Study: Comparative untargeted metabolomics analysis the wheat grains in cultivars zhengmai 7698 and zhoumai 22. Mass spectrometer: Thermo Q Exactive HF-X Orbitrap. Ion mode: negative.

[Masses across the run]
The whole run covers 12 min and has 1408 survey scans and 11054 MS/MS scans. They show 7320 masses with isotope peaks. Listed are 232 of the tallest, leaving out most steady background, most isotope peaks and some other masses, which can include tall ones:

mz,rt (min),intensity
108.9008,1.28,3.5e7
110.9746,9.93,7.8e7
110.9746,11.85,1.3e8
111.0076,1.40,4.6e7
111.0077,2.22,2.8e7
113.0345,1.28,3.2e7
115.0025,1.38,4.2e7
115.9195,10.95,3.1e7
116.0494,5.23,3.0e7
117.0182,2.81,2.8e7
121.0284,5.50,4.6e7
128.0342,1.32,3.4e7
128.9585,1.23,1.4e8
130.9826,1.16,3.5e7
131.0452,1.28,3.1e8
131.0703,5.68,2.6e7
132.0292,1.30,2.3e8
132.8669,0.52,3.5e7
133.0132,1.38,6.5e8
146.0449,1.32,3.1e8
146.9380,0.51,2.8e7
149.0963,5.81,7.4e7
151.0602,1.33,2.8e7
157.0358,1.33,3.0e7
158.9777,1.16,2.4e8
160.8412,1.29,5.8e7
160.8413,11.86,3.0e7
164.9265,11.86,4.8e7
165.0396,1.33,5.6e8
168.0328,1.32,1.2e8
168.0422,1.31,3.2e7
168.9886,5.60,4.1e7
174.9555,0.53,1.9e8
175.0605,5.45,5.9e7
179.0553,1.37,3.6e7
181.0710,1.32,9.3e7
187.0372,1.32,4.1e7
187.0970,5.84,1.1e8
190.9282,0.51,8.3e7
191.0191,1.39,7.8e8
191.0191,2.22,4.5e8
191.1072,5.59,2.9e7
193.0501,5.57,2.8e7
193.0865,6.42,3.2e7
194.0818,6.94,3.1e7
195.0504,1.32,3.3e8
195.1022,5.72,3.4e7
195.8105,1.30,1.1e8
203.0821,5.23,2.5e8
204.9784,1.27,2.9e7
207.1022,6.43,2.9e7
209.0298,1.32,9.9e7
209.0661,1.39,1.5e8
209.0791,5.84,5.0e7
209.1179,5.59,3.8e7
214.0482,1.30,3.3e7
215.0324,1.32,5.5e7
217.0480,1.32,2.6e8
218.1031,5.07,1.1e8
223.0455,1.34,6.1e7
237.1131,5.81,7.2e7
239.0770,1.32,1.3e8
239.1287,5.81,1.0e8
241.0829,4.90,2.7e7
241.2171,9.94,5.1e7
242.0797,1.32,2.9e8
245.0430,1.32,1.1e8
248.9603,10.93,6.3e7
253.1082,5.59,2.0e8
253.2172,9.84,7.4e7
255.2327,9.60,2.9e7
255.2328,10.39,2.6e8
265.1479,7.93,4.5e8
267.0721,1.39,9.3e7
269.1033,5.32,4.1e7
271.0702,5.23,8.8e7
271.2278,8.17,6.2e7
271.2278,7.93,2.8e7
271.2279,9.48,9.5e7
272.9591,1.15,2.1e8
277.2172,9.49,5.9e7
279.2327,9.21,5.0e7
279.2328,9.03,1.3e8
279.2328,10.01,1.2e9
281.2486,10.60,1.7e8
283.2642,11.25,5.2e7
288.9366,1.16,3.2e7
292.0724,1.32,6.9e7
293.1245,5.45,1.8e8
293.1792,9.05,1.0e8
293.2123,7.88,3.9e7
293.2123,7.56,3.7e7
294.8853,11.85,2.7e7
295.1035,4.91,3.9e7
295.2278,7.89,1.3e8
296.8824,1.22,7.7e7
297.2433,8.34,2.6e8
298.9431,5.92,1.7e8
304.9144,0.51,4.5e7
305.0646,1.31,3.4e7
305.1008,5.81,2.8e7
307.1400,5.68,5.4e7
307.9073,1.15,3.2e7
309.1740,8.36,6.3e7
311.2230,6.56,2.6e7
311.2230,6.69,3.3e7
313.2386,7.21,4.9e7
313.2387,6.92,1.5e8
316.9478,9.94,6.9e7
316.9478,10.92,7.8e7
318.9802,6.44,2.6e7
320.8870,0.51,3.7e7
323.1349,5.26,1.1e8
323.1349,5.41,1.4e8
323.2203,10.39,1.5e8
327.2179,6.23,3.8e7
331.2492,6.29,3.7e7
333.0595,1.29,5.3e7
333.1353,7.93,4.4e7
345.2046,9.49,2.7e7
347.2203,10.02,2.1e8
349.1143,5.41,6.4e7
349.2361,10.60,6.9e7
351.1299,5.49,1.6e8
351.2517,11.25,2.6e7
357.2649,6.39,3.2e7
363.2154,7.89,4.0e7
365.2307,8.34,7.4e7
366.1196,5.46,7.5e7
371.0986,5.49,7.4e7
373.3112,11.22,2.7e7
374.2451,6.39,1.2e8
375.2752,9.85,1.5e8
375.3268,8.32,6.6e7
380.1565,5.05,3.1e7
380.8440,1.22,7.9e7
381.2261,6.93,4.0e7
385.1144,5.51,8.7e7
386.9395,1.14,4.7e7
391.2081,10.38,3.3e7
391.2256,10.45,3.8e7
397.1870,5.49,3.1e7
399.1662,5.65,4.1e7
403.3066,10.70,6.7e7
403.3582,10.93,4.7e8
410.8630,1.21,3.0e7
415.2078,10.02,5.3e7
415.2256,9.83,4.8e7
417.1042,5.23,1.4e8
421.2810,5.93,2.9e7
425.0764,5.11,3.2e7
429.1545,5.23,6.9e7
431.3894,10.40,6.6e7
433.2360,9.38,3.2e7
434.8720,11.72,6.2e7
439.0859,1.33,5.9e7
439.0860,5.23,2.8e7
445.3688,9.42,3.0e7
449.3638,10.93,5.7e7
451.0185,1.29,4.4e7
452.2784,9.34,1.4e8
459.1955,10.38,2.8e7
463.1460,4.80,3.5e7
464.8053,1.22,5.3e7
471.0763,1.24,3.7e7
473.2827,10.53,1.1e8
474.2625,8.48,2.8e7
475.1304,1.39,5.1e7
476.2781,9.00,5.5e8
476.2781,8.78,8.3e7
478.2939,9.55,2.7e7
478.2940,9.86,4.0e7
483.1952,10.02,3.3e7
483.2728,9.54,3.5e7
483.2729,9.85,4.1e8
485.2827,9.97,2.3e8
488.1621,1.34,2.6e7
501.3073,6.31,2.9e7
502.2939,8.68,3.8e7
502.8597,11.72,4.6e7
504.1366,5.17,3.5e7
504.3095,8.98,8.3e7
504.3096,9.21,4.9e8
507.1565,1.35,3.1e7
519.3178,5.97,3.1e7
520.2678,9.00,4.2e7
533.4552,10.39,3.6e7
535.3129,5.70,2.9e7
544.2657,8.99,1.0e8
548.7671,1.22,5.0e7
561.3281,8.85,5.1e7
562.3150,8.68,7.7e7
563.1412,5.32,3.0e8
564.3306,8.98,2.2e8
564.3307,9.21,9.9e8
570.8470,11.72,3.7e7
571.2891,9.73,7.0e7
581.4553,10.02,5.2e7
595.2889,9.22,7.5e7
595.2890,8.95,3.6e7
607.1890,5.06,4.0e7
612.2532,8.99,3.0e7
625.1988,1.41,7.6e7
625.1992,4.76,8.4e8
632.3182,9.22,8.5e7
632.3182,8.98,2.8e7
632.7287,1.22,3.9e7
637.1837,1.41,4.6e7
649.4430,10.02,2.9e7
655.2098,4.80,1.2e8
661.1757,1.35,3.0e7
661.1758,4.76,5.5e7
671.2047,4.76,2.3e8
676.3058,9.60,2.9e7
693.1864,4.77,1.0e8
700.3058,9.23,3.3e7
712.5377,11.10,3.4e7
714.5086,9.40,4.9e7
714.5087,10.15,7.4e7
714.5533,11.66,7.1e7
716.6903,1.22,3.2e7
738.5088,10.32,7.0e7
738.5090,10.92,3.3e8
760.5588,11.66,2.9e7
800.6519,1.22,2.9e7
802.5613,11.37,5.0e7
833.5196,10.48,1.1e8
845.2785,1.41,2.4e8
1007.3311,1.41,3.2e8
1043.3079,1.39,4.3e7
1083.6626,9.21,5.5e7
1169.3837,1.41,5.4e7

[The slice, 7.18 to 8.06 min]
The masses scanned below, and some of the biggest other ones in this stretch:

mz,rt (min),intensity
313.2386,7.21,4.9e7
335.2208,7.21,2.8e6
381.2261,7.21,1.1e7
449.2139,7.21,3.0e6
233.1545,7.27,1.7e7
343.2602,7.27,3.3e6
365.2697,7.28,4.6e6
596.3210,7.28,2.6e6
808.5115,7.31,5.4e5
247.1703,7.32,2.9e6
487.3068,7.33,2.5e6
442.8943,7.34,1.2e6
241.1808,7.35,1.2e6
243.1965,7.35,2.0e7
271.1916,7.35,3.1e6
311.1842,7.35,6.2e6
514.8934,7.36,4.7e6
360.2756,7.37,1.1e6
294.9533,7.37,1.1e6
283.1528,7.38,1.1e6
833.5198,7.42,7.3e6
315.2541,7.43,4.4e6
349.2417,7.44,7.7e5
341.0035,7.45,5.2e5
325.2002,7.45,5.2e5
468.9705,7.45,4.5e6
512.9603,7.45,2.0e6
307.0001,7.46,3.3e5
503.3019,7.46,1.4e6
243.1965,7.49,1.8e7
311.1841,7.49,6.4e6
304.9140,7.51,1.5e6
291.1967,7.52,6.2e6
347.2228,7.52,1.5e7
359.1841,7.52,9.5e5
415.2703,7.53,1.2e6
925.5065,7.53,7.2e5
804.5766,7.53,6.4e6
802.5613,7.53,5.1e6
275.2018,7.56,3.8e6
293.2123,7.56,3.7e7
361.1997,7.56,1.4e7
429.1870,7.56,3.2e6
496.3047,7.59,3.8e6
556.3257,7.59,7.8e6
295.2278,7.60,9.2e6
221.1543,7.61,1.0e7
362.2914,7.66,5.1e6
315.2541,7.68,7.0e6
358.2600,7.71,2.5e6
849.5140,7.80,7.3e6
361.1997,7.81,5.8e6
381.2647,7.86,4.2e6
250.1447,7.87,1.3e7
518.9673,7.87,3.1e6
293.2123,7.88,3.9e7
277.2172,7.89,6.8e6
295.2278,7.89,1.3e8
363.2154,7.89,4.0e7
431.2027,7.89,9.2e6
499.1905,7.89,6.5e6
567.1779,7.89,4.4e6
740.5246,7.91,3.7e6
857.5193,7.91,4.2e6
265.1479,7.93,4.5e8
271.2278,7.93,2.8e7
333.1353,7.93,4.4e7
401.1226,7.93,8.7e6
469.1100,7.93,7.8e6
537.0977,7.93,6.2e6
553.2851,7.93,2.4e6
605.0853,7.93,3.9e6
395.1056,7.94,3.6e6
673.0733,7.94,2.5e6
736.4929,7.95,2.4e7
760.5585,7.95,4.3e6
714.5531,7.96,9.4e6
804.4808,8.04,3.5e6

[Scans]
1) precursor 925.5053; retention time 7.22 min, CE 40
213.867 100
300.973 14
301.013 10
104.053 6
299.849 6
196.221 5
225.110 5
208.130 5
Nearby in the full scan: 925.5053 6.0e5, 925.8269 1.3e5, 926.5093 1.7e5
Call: Tentative composition C46H79NaO15P-. Another ion of the same compound would help confirm this. Some main peaks are unassigned, so the spectrum may be mixed.

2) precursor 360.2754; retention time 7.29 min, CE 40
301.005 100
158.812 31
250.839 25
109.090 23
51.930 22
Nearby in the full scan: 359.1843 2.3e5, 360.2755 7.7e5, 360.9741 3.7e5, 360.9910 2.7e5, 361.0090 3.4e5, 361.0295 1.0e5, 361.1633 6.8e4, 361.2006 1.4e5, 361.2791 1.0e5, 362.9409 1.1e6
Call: Tentative composition C19H38NO5-. A better scan would help confirm this. Some main peaks are unassigned, so the spectrum may be mixed. The spectrum may be mixed.

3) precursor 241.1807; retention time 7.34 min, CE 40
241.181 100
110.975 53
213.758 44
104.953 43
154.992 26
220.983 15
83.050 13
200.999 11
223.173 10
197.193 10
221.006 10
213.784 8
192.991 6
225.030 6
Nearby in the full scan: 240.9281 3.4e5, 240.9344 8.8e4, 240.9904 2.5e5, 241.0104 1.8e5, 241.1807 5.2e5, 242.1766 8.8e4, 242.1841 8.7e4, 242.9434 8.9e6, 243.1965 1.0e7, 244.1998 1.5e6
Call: Unknown. The spectrum may be mixed.

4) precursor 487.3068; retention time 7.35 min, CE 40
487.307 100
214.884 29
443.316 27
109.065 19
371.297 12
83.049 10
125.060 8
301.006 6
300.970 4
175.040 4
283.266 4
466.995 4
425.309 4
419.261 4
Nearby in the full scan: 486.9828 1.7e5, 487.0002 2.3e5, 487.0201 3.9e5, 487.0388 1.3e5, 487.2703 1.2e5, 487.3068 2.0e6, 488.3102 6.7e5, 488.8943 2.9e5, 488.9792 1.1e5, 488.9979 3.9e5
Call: No confident match or formula.

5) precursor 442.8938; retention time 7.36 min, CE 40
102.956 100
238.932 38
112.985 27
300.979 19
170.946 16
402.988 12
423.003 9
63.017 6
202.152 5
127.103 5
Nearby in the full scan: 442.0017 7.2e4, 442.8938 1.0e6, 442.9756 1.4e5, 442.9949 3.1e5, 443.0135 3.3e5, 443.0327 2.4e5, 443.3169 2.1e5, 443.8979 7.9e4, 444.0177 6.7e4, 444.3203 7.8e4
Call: Reads as inorganic or metal-containing ion. The spectrum may be mixed.

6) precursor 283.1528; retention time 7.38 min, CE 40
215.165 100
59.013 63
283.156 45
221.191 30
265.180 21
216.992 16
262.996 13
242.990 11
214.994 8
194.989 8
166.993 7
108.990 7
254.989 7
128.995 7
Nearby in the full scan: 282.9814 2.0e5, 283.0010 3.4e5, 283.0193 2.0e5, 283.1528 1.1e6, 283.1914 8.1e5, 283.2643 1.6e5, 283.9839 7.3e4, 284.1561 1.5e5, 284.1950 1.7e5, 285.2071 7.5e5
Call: Tentatively 3-hydroxylauric acid, CCCCCCCCCC(O)CC(=O)O or a related isomer (C12H24O3, [M-H+HCOONa]-). Another ion of the same compound would help confirm this. The spectrum may be mixed.
Fragment ions:
- 59.013: C2H3O2-
- 108.990: C3H2NaO3-
- 215.165: C12H23O3-

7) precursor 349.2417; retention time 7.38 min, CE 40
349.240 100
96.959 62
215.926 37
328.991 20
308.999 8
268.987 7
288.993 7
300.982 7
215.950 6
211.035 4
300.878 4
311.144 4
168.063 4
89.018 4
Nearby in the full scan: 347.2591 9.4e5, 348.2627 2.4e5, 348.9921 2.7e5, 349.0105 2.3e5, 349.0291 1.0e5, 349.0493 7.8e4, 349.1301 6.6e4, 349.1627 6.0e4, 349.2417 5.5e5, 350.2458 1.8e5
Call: The ion is C18H37O4S-. A better scan would help confirm this. The spectrum may be mixed.

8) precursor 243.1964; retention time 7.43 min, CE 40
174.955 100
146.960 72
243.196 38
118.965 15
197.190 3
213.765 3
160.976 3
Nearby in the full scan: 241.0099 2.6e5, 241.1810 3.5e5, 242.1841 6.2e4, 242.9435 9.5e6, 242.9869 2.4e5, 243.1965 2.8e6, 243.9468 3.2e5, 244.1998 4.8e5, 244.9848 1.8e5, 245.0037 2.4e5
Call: Reads as inorganic or metal-containing ion. The spectrum may be mixed.

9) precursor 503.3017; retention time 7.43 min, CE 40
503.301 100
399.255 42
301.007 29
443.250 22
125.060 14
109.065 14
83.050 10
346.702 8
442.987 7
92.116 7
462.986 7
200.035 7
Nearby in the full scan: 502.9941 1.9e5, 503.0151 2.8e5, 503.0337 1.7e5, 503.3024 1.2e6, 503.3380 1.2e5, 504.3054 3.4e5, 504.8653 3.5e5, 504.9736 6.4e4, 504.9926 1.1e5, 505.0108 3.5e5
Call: Unknown.

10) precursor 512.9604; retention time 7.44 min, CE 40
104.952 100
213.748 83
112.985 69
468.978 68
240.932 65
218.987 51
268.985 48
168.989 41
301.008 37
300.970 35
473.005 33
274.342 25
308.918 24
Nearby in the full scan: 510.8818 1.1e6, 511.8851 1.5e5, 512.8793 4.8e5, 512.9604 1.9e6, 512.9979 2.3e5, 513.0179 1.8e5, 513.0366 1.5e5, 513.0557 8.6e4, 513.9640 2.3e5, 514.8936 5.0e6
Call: Reads as inorganic or metal-containing ion.

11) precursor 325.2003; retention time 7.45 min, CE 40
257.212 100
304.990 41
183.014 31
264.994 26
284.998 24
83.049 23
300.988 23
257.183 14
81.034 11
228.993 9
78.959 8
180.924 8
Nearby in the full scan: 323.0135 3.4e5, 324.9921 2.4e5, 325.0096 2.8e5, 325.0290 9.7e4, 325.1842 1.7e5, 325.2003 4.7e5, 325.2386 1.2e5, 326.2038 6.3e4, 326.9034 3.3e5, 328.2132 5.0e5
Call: Unknown. The spectrum may be mixed.

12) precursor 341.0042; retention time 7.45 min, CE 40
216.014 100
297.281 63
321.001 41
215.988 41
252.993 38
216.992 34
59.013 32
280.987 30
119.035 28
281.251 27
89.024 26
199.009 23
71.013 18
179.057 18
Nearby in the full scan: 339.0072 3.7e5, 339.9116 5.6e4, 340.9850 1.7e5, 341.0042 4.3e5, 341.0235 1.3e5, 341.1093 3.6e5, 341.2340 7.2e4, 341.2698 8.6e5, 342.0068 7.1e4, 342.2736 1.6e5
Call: Unassigned. The spectrum may be mixed.

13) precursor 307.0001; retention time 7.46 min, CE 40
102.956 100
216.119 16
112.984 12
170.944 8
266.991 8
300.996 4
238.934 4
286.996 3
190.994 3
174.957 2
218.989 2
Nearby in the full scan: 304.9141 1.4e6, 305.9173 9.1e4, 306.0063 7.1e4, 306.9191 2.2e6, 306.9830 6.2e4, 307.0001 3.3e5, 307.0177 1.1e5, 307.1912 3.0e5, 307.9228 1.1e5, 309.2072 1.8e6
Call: Reads as inorganic or metal-containing ion. The spectrum may be mixed.

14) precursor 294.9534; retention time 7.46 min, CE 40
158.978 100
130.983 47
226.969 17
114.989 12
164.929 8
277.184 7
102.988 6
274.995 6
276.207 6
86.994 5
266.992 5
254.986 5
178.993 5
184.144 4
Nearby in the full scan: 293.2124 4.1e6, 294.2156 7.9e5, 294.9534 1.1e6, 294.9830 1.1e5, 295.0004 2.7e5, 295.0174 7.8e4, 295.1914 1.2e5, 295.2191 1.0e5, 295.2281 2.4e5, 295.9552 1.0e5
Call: Reads as inorganic or metal-containing ion. The spectrum may be mixed.

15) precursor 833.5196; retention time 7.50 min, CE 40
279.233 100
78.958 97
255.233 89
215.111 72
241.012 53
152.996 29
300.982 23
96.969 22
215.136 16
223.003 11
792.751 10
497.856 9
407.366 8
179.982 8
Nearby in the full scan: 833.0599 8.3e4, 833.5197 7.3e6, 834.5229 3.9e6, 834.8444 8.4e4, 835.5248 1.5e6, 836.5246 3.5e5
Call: The ion is C43H78O13P-. A better scan would help confirm this.

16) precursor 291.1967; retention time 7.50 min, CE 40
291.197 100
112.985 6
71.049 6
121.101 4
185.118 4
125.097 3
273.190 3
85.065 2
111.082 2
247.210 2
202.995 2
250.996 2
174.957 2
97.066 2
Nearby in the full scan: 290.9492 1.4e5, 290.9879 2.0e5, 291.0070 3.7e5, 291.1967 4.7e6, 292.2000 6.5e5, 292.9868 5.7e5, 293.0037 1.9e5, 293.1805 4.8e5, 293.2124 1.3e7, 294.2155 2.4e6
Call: Not annotated.

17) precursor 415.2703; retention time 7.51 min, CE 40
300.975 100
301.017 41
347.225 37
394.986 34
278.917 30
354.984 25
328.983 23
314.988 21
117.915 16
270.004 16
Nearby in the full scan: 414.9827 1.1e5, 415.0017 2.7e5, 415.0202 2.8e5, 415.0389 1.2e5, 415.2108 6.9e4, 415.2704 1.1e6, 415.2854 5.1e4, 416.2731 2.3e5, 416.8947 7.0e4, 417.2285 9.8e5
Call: Tentative composition C22H39O7-. A better scan would help confirm this. Some main peaks are unassigned, so the spectrum may be mixed.

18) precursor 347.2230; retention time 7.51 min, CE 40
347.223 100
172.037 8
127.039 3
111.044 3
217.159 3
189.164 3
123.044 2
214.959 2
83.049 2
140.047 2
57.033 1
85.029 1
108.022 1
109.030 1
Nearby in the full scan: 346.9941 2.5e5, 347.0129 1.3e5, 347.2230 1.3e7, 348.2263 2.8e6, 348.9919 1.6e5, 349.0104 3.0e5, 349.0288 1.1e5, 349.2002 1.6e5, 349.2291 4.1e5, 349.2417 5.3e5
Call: No annotation.

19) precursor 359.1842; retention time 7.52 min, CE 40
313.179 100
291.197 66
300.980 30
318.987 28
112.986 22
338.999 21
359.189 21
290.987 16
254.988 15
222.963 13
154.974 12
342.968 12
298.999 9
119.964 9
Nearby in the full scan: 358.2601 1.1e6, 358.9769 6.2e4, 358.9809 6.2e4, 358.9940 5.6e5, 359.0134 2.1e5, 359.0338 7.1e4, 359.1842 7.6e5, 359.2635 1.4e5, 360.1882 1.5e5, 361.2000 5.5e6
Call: Tentative composition C19H28NaO5-. Another ion of the same compound would help confirm this. The spectrum may be mixed.

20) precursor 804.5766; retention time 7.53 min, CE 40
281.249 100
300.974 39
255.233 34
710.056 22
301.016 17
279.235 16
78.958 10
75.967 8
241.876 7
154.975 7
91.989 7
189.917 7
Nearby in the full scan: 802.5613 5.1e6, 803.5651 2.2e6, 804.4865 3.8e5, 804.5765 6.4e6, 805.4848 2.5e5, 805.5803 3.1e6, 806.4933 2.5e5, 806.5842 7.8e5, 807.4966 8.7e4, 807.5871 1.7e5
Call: The ion is C43H83NO10P-.

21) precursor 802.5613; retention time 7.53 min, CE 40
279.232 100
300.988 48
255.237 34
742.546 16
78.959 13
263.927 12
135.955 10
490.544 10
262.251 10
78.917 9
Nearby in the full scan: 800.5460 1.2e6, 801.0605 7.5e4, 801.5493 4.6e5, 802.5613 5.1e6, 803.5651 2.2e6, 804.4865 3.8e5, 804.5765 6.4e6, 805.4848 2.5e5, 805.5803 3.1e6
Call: Likely the lipid PC 34:2 (C42H80NO8P, [M+HCOO]-).
Fragment ions:
- 78.959: O3P-
- 262.251: C18H32N-
- 742.546: C42H79O8P-•

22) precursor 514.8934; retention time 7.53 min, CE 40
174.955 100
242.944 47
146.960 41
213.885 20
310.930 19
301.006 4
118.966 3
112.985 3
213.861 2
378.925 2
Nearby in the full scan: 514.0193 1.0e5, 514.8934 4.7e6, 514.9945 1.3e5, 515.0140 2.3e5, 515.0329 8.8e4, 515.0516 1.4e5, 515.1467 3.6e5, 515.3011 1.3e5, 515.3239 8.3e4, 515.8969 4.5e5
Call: Reads as inorganic or metal-containing ion. A better scan would help confirm this.

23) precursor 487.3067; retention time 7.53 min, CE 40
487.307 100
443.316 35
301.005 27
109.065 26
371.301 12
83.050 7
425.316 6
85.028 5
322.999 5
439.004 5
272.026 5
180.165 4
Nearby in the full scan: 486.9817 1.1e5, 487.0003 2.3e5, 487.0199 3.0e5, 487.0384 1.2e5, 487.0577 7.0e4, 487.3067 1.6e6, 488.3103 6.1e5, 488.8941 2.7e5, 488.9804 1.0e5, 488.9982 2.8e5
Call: Not annotated.

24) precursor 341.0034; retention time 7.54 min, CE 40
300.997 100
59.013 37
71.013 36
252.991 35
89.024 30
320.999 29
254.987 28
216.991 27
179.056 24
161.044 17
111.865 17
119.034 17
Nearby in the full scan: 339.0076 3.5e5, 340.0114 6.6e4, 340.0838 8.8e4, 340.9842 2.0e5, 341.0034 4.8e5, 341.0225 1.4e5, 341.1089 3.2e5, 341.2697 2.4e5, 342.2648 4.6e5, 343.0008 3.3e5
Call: Not annotated. The spectrum may be mixed.

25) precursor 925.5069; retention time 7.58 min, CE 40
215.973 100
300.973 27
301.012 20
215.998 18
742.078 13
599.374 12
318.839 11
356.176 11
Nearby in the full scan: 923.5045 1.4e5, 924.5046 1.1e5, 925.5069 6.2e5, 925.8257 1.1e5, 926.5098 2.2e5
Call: Tentatively the lipid PI 36:4 (C45H79O13P, [M-H+HCOONa]-). Another ion of the same compound would help confirm this.
Fragment ions:
- 300.973: C10H6O9P-
- 356.176: C25H24O2-•

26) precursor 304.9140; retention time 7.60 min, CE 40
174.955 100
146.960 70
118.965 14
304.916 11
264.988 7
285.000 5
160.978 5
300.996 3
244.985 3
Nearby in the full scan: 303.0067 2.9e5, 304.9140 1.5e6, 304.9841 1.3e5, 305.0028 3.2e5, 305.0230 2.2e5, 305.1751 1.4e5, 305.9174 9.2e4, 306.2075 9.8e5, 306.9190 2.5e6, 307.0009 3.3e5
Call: Reads as inorganic or metal-containing ion.

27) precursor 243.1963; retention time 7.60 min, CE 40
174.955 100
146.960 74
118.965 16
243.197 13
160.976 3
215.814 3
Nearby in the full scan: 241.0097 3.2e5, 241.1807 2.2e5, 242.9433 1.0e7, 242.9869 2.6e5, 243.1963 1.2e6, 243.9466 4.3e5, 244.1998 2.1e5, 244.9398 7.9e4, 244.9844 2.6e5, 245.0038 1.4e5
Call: Reads as inorganic or metal-containing ion. The spectrum may be mixed.

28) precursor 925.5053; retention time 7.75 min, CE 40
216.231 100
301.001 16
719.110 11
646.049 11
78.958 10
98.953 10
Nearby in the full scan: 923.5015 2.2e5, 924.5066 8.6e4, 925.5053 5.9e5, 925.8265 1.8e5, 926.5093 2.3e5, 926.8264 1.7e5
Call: Tentative composition C46H79NaO15P-. Another ion of the same compound would help confirm this. Some main peaks are unassigned, so the spectrum may be mixed.

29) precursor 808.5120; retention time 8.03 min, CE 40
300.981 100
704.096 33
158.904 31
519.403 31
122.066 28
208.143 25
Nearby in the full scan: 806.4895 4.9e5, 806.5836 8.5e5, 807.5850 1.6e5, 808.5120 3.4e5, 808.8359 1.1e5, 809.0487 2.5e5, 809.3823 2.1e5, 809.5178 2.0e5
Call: Tentative composition C42H76NNaO10P-. Another ion of the same compound would help confirm this. The spectrum may be mixed.

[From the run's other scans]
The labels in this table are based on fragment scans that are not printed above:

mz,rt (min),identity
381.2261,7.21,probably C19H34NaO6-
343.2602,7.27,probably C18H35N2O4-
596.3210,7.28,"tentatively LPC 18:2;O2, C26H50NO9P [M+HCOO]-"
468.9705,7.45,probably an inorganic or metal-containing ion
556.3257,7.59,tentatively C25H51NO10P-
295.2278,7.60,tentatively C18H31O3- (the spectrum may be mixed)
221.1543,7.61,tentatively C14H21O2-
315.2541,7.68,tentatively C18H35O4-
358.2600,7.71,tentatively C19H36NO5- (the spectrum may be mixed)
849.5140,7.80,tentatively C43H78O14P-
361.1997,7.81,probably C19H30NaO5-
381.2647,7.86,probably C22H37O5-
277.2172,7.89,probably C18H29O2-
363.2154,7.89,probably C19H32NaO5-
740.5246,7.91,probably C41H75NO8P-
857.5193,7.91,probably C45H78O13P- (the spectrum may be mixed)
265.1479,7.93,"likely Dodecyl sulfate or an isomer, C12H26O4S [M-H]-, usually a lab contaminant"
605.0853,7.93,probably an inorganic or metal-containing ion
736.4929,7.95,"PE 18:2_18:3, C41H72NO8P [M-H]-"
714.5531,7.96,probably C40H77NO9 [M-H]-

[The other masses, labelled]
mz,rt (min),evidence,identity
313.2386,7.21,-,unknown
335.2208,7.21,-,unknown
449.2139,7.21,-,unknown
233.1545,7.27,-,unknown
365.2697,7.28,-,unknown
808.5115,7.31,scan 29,tentatively C42H76NNaO10P- (the spectrum may be mixed)
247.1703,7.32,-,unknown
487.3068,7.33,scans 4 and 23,unknown
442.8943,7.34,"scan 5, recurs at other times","probably an inorganic or metal-containing ion (perhaps background, or a peak's tail)"
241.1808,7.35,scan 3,unknown
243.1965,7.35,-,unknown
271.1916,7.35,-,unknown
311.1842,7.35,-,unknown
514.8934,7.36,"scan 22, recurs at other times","probably an inorganic or metal-containing ion (perhaps background, or a peak's tail)"
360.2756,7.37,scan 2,tentatively C19H38NO5- (the spectrum may be mixed)
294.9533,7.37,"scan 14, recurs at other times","probably an inorganic or metal-containing ion (perhaps background, or a peak's tail)"
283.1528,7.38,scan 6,"tentatively 3-hydroxylauric acid or an isomer, C12H24O3 [M-H+HCOONa]- (the spectrum may be mixed)"
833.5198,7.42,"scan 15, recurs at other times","probably C43H78O13P- (perhaps background, or a peak's tail)"
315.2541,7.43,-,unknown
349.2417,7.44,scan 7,probably C18H37O4S- (the spectrum may be mixed)
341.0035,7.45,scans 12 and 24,unknown
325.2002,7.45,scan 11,unknown
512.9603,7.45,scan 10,probably an inorganic or metal-containing ion
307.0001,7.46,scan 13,probably an inorganic or metal-containing ion
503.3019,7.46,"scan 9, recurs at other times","unknown (perhaps background, or a peak's tail)"
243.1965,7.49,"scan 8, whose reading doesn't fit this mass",unknown
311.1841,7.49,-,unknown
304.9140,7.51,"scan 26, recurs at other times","probably an inorganic or metal-containing ion (perhaps background, or a peak's tail)"
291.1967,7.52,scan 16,unknown
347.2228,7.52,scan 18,unknown
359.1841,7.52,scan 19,tentatively C19H28NaO5- (the spectrum may be mixed)
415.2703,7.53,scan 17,tentatively C22H39O7- (the spectrum may be mixed)
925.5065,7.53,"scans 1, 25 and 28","tentatively PI 36:4, C45H79O13P [M-H+HCOONa]-"
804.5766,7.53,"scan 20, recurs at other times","probably C43H83NO10P- (perhaps background, or a peak's tail)"
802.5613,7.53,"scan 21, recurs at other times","likely PC 34:2, C42H80NO8P [M+HCOO]- (perhaps background, or a peak's tail)"
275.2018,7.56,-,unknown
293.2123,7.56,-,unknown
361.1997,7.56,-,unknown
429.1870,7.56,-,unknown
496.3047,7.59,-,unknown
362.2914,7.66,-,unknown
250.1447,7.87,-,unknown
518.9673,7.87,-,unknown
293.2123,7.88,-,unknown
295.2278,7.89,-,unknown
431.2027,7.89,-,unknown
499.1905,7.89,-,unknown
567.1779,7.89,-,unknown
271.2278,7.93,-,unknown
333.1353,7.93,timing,"probably [M-H+HCOONa]- of the molecule that gives 265.1479 (likely Dodecyl sulfate or an isomer), usually a lab contaminant"
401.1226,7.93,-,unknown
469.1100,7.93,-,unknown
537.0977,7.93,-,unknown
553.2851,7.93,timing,"probably [2M+Na-2H]- of the molecule that gives 265.1479 (likely Dodecyl sulfate or an isomer), usually a lab contaminant"
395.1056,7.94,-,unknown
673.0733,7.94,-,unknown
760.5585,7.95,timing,probably [M+HCOO]- of the molecule that gives 714.5531 (C40H77NO9)
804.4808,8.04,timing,probably [M-H+HCOONa]- of the molecule that gives 736.4929 (PE 18:2_18:3)

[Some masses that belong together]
- At 7.93 min, 3 masses probably come from one molecule, likely Dodecyl sulfate or an isomer (C12H26O4S), usually a lab contaminant: 265.1479 [M-H]-, 333.1353 [M-H+HCOONa]- and 553.2851 [2M+Na-2H]-.
- At 7.95 min, 2 masses probably come from one molecule, PE 18:2_18:3 (C41H72NO8P): 736.4929 [M-H]- and 804.4808 [M-H+HCOONa]-.
- At 7.96 min, 2 masses probably come from one molecule, C40H77NO9: 714.5531 [M-H]- and 760.5585 [M+HCOO]-.